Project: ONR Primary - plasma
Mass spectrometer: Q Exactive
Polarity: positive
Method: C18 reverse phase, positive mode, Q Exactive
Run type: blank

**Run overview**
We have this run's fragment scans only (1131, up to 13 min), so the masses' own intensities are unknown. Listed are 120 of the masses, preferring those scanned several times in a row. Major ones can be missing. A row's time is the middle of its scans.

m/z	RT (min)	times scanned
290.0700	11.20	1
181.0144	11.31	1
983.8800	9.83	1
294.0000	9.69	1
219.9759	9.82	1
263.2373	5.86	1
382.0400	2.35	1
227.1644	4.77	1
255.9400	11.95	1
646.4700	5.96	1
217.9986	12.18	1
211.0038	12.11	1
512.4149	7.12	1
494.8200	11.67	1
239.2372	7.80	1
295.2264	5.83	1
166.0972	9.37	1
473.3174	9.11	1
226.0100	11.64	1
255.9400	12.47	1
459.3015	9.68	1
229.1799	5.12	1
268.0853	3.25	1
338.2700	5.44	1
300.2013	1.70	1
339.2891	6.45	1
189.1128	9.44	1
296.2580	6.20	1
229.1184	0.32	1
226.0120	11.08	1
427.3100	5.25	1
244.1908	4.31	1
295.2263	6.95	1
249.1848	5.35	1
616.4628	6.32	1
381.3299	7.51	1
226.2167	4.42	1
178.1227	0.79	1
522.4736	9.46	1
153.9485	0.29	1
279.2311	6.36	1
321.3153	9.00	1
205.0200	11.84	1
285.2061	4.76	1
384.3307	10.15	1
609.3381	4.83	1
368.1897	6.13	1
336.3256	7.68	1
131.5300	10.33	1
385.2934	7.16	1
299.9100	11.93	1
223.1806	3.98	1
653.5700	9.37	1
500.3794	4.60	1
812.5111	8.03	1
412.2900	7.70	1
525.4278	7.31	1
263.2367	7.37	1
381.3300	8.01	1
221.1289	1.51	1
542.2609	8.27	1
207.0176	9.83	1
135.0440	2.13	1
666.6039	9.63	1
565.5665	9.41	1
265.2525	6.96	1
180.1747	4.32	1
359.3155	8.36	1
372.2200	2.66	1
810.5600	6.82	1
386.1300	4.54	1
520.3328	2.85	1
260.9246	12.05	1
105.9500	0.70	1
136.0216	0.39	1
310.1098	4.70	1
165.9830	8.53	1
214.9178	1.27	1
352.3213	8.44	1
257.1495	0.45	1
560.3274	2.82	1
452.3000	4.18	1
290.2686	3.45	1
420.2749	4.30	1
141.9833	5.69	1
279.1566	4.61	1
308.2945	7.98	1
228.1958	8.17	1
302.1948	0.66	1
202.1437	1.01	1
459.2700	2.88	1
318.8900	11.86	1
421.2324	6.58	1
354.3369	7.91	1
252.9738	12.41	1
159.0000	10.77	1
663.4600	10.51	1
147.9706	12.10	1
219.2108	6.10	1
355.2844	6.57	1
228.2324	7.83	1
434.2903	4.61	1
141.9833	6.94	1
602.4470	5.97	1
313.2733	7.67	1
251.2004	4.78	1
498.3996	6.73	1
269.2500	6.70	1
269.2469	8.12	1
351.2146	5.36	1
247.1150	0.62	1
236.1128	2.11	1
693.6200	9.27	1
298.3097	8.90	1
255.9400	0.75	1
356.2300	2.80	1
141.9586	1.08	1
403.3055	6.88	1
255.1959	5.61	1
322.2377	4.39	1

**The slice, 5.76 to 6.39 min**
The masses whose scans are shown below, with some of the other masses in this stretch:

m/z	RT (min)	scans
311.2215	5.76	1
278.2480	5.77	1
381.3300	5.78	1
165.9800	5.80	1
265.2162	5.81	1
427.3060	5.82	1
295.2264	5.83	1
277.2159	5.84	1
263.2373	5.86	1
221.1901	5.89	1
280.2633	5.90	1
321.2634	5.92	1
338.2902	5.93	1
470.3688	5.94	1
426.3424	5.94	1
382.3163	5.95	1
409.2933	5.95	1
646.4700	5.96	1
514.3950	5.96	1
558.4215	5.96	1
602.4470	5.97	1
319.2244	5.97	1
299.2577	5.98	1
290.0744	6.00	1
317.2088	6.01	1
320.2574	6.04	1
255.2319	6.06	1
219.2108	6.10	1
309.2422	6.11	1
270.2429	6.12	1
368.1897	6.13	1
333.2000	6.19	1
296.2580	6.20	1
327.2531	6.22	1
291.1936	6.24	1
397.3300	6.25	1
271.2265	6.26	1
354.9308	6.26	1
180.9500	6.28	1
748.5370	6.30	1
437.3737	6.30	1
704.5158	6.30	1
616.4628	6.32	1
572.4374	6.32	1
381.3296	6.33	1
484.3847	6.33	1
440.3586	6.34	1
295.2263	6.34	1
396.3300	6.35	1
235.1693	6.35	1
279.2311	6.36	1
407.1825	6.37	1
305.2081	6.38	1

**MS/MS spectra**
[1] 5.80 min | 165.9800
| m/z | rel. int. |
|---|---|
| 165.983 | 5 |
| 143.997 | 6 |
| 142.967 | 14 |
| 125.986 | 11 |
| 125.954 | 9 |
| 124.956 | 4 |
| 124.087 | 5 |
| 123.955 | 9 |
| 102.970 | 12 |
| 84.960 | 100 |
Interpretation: Reads as inorganic or metal-containing ion.

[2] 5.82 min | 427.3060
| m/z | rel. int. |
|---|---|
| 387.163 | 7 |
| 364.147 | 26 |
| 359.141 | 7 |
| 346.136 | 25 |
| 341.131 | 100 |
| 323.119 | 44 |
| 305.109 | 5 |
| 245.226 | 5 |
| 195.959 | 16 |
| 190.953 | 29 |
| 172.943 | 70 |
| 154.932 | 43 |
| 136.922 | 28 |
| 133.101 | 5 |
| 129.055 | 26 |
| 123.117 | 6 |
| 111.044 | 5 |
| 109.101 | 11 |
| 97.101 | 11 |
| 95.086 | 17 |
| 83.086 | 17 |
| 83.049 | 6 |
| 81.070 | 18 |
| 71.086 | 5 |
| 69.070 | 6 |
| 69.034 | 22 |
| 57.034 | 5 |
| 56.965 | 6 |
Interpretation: Ion formula C24H43O6+; adduct and structure open. This scan alone may not settle the call. Some main peaks are unassigned, so the spectrum may be mixed.

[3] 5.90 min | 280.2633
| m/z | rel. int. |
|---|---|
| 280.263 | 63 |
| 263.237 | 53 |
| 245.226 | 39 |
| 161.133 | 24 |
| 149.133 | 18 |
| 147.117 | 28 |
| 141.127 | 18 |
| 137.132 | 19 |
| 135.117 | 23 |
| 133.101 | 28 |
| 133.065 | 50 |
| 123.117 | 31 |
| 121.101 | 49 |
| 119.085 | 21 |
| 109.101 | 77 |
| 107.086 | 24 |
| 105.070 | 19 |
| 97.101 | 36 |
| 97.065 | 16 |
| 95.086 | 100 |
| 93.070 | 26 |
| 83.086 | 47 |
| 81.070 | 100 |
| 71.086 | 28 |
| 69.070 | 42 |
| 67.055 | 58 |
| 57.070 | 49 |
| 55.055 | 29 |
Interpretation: Ion formula C18H34NO+; adduct and structure open. Class: Fatty Acyls.
Peak formulas, by exact mass: 55.055 C4H7+; 57.070 C4H9+; 67.055 C5H7+; 69.070 C5H9+; 71.086 C5H11+; 81.070 C6H9+; 83.086 C6H11+; 93.070 C7H9+; 95.086 C7H11+; 97.065 C6H9O+; 97.101 C7H13+; 105.070 C8H9+; 107.086 C8H11+; 109.101 C8H13+; 119.085 C9H11+; 121.101 C9H13+; 123.117 C9H15+; 133.101 C10H13+; 135.117 C10H15+; 137.132 C10H17+; 141.127 C9H17O+; 147.117 C11H15+; 149.133 C11H17+; 245.226 C18H29+ (H2O + NH3 lost); 263.237 C18H31O+ (NH3 lost); 280.263 C18H34NO+ (precursor)

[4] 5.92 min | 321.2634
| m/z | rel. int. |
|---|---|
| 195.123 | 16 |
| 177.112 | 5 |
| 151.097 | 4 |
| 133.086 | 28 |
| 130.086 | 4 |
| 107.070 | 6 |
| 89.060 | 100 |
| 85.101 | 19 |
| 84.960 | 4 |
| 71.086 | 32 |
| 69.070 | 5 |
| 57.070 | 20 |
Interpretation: Ion formula C17H37O5+; adduct and structure open. Class: Organooxygen compounds.
Peak formulas, by exact mass: 57.070 C4H9+; 69.070 C5H9+; 71.086 C5H11+; 85.101 C6H13+; 107.070 C4H11O3+; 195.123 C8H19O5+

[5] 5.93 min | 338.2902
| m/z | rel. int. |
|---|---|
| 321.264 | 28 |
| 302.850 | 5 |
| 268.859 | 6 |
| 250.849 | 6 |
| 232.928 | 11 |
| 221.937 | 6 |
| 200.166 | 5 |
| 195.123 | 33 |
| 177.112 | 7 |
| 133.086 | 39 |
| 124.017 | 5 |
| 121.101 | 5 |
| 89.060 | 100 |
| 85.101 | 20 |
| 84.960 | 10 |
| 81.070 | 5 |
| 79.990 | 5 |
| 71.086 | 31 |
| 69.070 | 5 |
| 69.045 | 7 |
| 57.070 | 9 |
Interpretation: Likely formula C17H36O5 ([M+NH4]+, ion C17H40NO5+). Class: Organooxygen compounds.
Peak formulas, by exact mass: 57.070 C4H9+; 69.070 C5H9+; 71.086 C5H11+; 81.070 C6H9+; 85.101 C6H13+; 121.101 C9H13+; 195.123 C8H19O5+; 321.264 C17H37O5+ (NH3 lost)
Structure candidates for C17H36O5 [M+NH4]+, most likely first: 0.29 2-[2-[2-(2-nonoxyethoxy)ethoxy]ethoxy]ethanol, CCCCCCCCCOCCOCCOCCOCCO; 0.18 2-[2-[2-[2-(7-methyloctoxy)ethoxy]ethoxy]ethoxy]ethanol, CC(C)CCCCCCOCCOCCOCCOCCO; 0.09 2-[2-[2-[2-(6-methyloctoxy)ethoxy]ethoxy]ethoxy]ethanol, CCC(C)CCCCCOCCOCCOCCOCCO; 0.44 something else

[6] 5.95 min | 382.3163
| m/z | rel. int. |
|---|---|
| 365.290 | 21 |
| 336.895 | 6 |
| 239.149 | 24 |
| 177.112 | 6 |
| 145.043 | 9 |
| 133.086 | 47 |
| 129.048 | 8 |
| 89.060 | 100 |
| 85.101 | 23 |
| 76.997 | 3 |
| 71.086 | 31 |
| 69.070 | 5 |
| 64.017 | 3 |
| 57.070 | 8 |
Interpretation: [M+NH4]+ of C19H40O6; a weak lead is 3,6,9,12,15-Pentaoxatetracosan-1-ol, CCCCCCCCCOCCOCCOCCOCCOCCO or something close to it. Class: Organooxygen compounds.
Peak formulas, by exact mass: 57.070 C4H9+; 69.070 C5H9+; 71.086 C5H11+; 85.101 C6H13+; 89.060 C4H9O2+; 133.086 C6H13O3+; 177.112 C8H17O4+; 239.149 C10H23O6+; 365.290 C19H41O6+ (NH3 lost)
Structure candidates for C19H40O6 [M+NH4]+, most likely first: 0.37 3,6,9,12,15-Pentaoxatetracosan-1-ol, CCCCCCCCCOCCOCCOCCOCCOCCO; 0.07 CCC(C)CCCCCOCCOCCOCCOCCOCCO; 0.07 CCCCCCC(C)COCCOCCOCCOCCOCCO; 0.05 CCCC(C)CCCCOCCOCCOCCOCCOCCO; 0.05 CCCCCC(C)CCOCCOCCOCCOCCOCCO; 0.39 something else

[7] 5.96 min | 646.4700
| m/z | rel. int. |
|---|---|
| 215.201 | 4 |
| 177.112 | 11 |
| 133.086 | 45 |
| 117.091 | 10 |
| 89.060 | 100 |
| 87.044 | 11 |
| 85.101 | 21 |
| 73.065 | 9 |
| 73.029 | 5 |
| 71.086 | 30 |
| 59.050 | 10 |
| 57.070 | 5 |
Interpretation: Likely formula C31H64O12 ([M+NH4]+, ion C31H68NO12+). Class: Organooxygen compounds.
Peak formulas, by exact mass: 57.070 C4H9+; 59.050 C3H7O+; 71.086 C5H11+; 73.029 C3H5O2+; 73.065 C4H9O+; 85.101 C6H13+; 87.044 C4H7O2+; 89.060 C4H9O2+; 117.091 C6H13O2+; 133.086 C6H13O3+; 177.112 C8H17O4+
Structure candidates for C31H64O12 [M+NH4]+, most likely first: 0.45 CCCCCCCCCOCCOCCOCCOCCOCCOCCOCCOCCOCCOCCOCCO; 0.55 something else

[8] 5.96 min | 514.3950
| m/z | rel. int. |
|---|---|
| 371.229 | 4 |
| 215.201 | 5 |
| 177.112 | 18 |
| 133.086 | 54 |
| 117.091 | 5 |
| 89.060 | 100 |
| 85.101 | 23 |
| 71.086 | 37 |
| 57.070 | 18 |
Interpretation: Likely formula C25H52O9 ([M+NH4]+, ion C25H56NO9+). Class: Organooxygen compounds.
Peak formulas, by exact mass: 57.070 C4H9+; 71.086 C5H11+; 85.101 C6H13+; 89.060 C4H9O2+; 117.091 C6H13O2+; 133.086 C6H13O3+; 177.112 C8H17O4+; 215.201 C13H27O2+
Structure candidates for C25H52O9 [M+NH4]+, most likely first: 0.46 CCCCCCCCCOCCOCCOCCOCCOCCOCCOCCOCCO; 0.03 CC(C)CCCCCCOCCOCCOCCOCCOCCOCCOCCOCCO (in silico); 0.51 something else

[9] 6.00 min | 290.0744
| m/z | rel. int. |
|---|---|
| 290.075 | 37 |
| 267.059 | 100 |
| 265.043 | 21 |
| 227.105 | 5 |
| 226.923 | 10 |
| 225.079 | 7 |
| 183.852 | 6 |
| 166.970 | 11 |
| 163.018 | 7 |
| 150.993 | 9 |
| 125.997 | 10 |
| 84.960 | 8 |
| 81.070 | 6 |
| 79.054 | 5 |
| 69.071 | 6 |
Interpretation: Low-mass fragments fit 81.070 C6H9+, 69.071 C5H9+. No confident formula. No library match.

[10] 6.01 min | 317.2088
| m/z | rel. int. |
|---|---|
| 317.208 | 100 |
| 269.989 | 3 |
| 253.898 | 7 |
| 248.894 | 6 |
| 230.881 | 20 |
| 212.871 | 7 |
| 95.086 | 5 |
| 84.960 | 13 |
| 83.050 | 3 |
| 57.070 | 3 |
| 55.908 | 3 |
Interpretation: Ion formula probably C18H30NaO3+. This ion alone may not settle the call.

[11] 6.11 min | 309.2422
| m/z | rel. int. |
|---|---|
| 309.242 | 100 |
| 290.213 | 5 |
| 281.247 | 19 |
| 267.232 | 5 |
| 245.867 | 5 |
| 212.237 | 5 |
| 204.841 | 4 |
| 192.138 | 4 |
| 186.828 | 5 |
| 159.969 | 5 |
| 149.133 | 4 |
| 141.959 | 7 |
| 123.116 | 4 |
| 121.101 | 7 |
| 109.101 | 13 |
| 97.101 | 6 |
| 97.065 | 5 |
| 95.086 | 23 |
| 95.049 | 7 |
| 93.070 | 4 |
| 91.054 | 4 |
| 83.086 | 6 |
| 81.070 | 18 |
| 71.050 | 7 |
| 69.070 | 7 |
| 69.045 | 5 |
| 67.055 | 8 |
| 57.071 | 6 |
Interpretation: Ion formula C19H33O3+; adduct and structure open.
Peak formulas, by exact mass: 57.071 C4H9+; 67.055 C5H7+; 69.070 C5H9+; 71.050 C4H7O+; 81.070 C6H9+; 83.086 C6H11+; 91.054 C7H7+; 93.070 C7H9+; 95.049 C6H7O+; 95.086 C7H11+; 97.065 C6H9O+; 97.101 C7H13+; 109.101 C8H13+; 121.101 C9H13+; 123.116 C9H15+; 149.133 C11H17+; 267.232 C17H31O2+ (C2H2O lost); 281.247 C18H33O2+ (CO lost); 309.242 C19H33O3+ (precursor)

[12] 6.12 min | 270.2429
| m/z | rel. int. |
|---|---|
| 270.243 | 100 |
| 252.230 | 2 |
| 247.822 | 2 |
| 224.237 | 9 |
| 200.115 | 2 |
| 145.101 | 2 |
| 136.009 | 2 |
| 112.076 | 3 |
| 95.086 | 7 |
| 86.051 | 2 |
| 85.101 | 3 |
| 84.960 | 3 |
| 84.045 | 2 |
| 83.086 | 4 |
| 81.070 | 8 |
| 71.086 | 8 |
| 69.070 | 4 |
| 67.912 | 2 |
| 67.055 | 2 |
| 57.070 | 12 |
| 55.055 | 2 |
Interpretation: Ion formula C16H32NO2+; adduct and structure open.
Peak formulas, by exact mass: 55.055 C4H7+; 57.070 C4H9+; 67.055 C5H7+; 69.070 C5H9+; 71.086 C5H11+; 81.070 C6H9+; 83.086 C6H11+; 84.045 C4H6NO+; 85.101 C6H13+; 95.086 C7H11+; 112.076 C6H10NO+; 145.101 C11H13+; 224.237 C15H30N+ (CH2O2 lost); 270.243 C16H32NO2+ (precursor)

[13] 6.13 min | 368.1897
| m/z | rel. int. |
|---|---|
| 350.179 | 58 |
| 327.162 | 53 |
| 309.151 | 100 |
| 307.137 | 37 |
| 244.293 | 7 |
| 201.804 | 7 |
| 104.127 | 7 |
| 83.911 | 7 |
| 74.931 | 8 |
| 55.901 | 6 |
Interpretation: Precursor loses H2O to 350.179. Candidate ion formulas, none certain: C19H30NO4S+ 0.70. Top candidate: [M+H]+ of C19H29NO4S. Under C19H30NO4S+: peaks explained: 350.179 C19H28NO3S+, 327.162 C17H27O4S+, 309.151 C17H25O3S+, 307.137 C17H23O3S+. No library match.

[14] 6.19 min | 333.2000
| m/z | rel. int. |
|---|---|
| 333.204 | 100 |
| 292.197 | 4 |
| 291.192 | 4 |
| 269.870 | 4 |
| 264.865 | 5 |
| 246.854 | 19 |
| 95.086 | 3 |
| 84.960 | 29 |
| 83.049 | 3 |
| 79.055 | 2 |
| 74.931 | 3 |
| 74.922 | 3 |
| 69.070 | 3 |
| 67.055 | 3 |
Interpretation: Low-mass fragments fit 95.086 C7H11+, 83.049 C5H7O+, 69.070 C5H9+, 67.055 C5H7+. No confident formula. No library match.

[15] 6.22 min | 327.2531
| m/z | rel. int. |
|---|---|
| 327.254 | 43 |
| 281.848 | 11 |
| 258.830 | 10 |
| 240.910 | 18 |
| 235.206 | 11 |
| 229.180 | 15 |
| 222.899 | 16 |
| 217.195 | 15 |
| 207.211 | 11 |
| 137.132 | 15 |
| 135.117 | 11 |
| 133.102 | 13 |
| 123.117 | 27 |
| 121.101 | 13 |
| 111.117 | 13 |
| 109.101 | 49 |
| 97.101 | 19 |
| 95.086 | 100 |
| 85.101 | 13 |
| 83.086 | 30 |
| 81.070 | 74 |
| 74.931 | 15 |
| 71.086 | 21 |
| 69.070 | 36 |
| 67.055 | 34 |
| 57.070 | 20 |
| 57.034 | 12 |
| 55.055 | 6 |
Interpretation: Ion formula C19H35O4+; adduct and structure open.
Peak formulas, by exact mass: 55.055 C4H7+; 57.034 C3H5O+; 57.070 C4H9+; 67.055 C5H7+; 69.070 C5H9+; 71.086 C5H11+; 81.070 C6H9+; 83.086 C6H11+; 85.101 C6H13+; 95.086 C7H11+; 97.101 C7H13+; 109.101 C8H13+; 111.117 C8H15+; 121.101 C9H13+; 123.117 C9H15+; 133.102 C10H13+; 135.117 C10H15+; 137.132 C10H17+; 207.211 C15H27+; 217.195 C16H25+; 229.180 C13H25O3+ (C6H10O lost); 235.206 C16H27O+ (C3H8O3 lost); 327.254 C19H35O4+ (precursor)

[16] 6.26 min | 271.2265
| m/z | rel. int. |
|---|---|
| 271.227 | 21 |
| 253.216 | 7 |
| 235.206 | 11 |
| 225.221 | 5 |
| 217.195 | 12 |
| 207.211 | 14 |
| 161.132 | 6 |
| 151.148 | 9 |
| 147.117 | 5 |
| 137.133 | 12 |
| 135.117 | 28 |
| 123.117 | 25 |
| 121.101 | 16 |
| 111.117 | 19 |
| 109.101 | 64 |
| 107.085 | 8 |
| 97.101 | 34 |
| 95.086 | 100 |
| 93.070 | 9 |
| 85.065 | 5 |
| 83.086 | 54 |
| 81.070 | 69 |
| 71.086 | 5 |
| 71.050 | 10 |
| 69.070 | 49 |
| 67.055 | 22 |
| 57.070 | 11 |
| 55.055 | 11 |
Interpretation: Ion formula C16H31O3+; adduct and structure open. Class: Fatty Acyls.
Peak formulas, by exact mass: 55.055 C4H7+; 57.070 C4H9+; 67.055 C5H7+; 69.070 C5H9+; 71.050 C4H7O+; 71.086 C5H11+; 81.070 C6H9+; 83.086 C6H11+; 85.065 C5H9O+; 93.070 C7H9+; 95.086 C7H11+; 97.101 C7H13+; 107.085 C8H11+; 109.101 C8H13+; 111.117 C8H15+; 121.101 C9H13+; 123.117 C9H15+; 135.117 C10H15+; 137.133 C10H17+; 147.117 C11H15+; 151.148 C11H19+; 207.211 C15H27+ (CH2O2 + H2O lost); 217.195 C16H25+ (3 H2O lost); 225.221 C15H29O+ (CH2O2 lost); 235.206 C16H27O+ (2 H2O lost); 253.216 C16H29O2+ (H2O lost); 271.227 C16H31O3+ (precursor)

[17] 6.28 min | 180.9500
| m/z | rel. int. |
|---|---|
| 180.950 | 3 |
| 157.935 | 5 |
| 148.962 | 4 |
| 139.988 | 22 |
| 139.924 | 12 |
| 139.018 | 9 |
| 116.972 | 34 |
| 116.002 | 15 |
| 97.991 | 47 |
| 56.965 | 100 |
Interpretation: Reads as inorganic or metal-containing ion.

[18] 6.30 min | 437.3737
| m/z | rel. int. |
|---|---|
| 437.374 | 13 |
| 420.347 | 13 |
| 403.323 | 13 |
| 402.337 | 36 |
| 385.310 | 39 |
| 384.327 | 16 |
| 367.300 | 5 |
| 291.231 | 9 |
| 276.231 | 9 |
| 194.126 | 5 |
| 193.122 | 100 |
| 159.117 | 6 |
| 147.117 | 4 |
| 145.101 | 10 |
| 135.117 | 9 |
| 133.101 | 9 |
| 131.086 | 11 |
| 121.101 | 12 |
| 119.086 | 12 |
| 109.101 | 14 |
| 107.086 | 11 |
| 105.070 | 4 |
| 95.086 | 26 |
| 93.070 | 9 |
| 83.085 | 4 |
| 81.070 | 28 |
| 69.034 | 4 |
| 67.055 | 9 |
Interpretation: Ion formula probably C26H49N2O3+.
Peak formulas, by exact mass: 67.055 C5H7+; 81.070 C6H9+; 93.070 C7H9+; 95.086 C7H11+; 105.070 C8H9+; 107.086 C8H11+; 109.101 C8H13+; 119.086 C9H11+; 121.101 C9H13+; 131.086 C10H11+; 133.101 C10H13+; 135.117 C10H15+; 145.101 C11H13+; 147.117 C11H15+; 159.117 C12H15+; 193.122 C12H17O2+; 276.231 C18H30NO+; 291.231 C19H31O2+; 384.327 C26H42NO+ (2 H2O + NH3 lost); 402.337 C26H44NO2+ (H2O + NH3 lost); 420.347 C26H46NO3+ (NH3 lost); 437.374 C26H49N2O3+ (precursor)

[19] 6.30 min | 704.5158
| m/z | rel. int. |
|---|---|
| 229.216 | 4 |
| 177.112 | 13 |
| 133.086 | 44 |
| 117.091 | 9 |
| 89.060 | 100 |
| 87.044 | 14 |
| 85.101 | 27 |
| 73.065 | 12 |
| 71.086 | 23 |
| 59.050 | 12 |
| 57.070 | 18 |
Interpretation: Likely formula C34H70O13 ([M+NH4]+, ion C34H74NO13+). Class: Organooxygen compounds.
Peak formulas, by exact mass: 57.070 C4H9+; 59.050 C3H7O+; 71.086 C5H11+; 73.065 C4H9O+; 85.101 C6H13+; 87.044 C4H7O2+; 89.060 C4H9O2+; 117.091 C6H13O2+; 133.086 C6H13O3+; 177.112 C8H17O4+
Structure candidates for C34H70O13 [M+NH4]+, most likely first: 0.52 CCCCCCCCCCOCCOCCOCCOCCOCCOCCOCCOCCOCCOCCOCCOCCO; 0.48 something else

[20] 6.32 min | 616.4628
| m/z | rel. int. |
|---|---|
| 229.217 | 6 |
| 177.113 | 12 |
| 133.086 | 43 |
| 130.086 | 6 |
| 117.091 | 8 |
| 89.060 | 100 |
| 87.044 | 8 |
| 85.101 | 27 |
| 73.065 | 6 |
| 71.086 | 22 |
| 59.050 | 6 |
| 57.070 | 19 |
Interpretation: Ion formula C30H66NO11+; adduct and structure open. Class: Organooxygen compounds.
Peak formulas, by exact mass: 57.070 C4H9+; 59.050 C3H7O+; 71.086 C5H11+; 73.065 C4H9O+; 85.101 C6H13+; 87.044 C4H7O2+; 89.060 C4H9O2+; 117.091 C6H13O2+; 133.086 C6H13O3+; 177.113 C8H17O4+; 229.217 C14H29O2+

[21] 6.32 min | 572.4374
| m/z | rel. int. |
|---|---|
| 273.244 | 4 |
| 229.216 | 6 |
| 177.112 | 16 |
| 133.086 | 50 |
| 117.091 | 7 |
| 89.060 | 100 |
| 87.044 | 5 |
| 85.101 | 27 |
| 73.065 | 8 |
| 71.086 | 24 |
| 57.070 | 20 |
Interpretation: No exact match. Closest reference: Polidocanol, CCCCCCCCCCCCOCCOCCOCCOCCOCCOCCOCCOCCOCCO ([M+NH4]+ 600.4681), shifted by -28.0313 (-C2H4). That gives C28H58O10 ([M+NH4]+). Suggests C2H4 fewer (chain two carbons shorter).
Peak formulas, by exact mass: 57.070 C4H9+; 71.086 C5H11+; 73.065 C4H9O+; 85.101 C6H13+; 87.044 C4H7O2+; 89.060 C4H9O2+; 117.091 C6H13O2+; 133.086 C6H13O3+; 177.112 C8H17O4+; 229.216 C14H29O2+

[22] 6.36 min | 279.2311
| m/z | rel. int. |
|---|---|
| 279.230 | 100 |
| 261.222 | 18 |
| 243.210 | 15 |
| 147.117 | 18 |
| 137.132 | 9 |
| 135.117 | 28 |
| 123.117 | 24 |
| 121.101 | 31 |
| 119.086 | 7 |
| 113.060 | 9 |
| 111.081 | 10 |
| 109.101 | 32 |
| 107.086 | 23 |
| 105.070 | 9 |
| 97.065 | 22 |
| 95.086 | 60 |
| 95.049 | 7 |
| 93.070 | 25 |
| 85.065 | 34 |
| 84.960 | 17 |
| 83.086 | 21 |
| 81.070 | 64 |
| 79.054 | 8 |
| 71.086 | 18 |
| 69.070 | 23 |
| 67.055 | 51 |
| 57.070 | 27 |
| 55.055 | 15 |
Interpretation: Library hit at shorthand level: FA 18:2;O | C18H32O3 | [M+H-H2O]+. Only the carbons, unsaturation and extra oxygens of the chain are known. (fatty acid).
Peak formulas, by exact mass: 55.055 C4H7+; 57.070 C4H9+; 67.055 C5H7+; 69.070 C5H9+; 71.086 C5H11+; 79.054 C6H7+; 81.070 C6H9+; 83.086 C6H11+; 85.065 C5H9O+; 93.070 C7H9+; 95.086 C7H11+; 97.065 C6H9O+; 105.070 C8H9+; 107.086 C8H11+; 109.101 C8H13+; 111.081 C7H11O+; 119.086 C9H11+; 121.101 C9H13+; 123.117 C9H15+; 135.117 C10H15+; 137.132 C10H17+; 147.117 C11H15+; 261.222 C18H29O+ (H2O lost); 279.230 C18H31O2+ (precursor)

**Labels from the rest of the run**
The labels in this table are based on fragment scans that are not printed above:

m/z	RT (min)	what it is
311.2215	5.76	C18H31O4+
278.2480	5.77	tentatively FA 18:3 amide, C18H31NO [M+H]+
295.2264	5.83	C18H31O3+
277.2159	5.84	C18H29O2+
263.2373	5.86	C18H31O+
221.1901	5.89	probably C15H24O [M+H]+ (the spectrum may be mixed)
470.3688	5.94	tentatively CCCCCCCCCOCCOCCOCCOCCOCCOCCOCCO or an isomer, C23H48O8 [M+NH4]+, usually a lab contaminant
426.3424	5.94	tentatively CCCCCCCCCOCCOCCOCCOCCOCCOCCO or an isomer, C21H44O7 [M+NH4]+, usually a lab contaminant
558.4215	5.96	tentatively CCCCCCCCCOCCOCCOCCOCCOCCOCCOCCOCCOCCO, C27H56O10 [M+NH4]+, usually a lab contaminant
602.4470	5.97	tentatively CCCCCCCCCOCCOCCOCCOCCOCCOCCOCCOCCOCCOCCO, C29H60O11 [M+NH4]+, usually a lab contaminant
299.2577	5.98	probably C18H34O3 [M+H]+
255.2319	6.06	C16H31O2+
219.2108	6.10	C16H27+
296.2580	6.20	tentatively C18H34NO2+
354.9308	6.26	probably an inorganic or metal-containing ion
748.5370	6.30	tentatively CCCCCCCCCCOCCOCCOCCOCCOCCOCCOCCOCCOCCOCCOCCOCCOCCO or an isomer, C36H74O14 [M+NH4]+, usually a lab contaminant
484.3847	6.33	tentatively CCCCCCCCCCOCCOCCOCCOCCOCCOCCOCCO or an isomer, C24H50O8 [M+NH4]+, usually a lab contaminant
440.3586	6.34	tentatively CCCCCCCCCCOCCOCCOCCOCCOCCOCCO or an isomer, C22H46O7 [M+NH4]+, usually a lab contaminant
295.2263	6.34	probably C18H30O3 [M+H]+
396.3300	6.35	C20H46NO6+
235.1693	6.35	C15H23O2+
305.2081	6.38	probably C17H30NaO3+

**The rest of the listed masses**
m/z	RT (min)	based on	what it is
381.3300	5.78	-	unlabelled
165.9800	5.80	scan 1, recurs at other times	probably an inorganic or metal-containing ion (perhaps background, or a peak's tail)
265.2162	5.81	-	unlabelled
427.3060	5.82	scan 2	probably C24H43O6+ (the spectrum may be mixed)
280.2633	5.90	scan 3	C18H34NO+
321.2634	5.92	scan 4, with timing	probably [M+H]+ of the molecule that gives 338.2902 (C17H36O5), in a PEG-type series, so probably a contaminant
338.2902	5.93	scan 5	probably C17H36O5 [M+NH4]+, in a PEG-type series, so probably a contaminant
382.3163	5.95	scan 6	tentatively 3,6,9,12,15-Pentaoxatetracosan-1-ol or an isomer, C19H40O6 [M+NH4]+, usually a lab contaminant
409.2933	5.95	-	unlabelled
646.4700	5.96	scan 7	probably C31H64O12 [M+NH4]+
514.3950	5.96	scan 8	probably C25H52O9 [M+NH4]+, in a PEG-type series, so probably a contaminant
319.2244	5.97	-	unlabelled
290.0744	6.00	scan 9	unlabelled
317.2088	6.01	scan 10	tentatively C18H30NaO3+
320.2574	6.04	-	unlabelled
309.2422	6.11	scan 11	C19H33O3+
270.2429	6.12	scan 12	C16H32NO2+
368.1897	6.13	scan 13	unlabelled
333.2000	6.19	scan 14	unlabelled
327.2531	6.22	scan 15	C19H35O4+
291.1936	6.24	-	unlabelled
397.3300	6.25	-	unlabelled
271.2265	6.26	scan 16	C16H31O3+
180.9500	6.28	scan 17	probably an inorganic or metal-containing ion
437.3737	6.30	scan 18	tentatively C26H49N2O3+
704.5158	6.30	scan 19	probably C34H70O13 [M+NH4]+
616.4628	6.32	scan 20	C30H66NO11+, in a PEG-type series, so probably a contaminant
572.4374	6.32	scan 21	probably C28H58O10 [M+NH4]+, in a PEG-type series, so probably a contaminant
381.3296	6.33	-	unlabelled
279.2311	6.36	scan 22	putatively FA 18:2;O, C18H32O3 [M+H-H2O]+
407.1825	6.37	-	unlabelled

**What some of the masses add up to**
- At 5.93 min, 2 masses probably come from one molecule, C17H36O5, in a PEG-type series, so probably a contaminant: 338.2902 [M+NH4]+ and 321.2634 [M+H]+.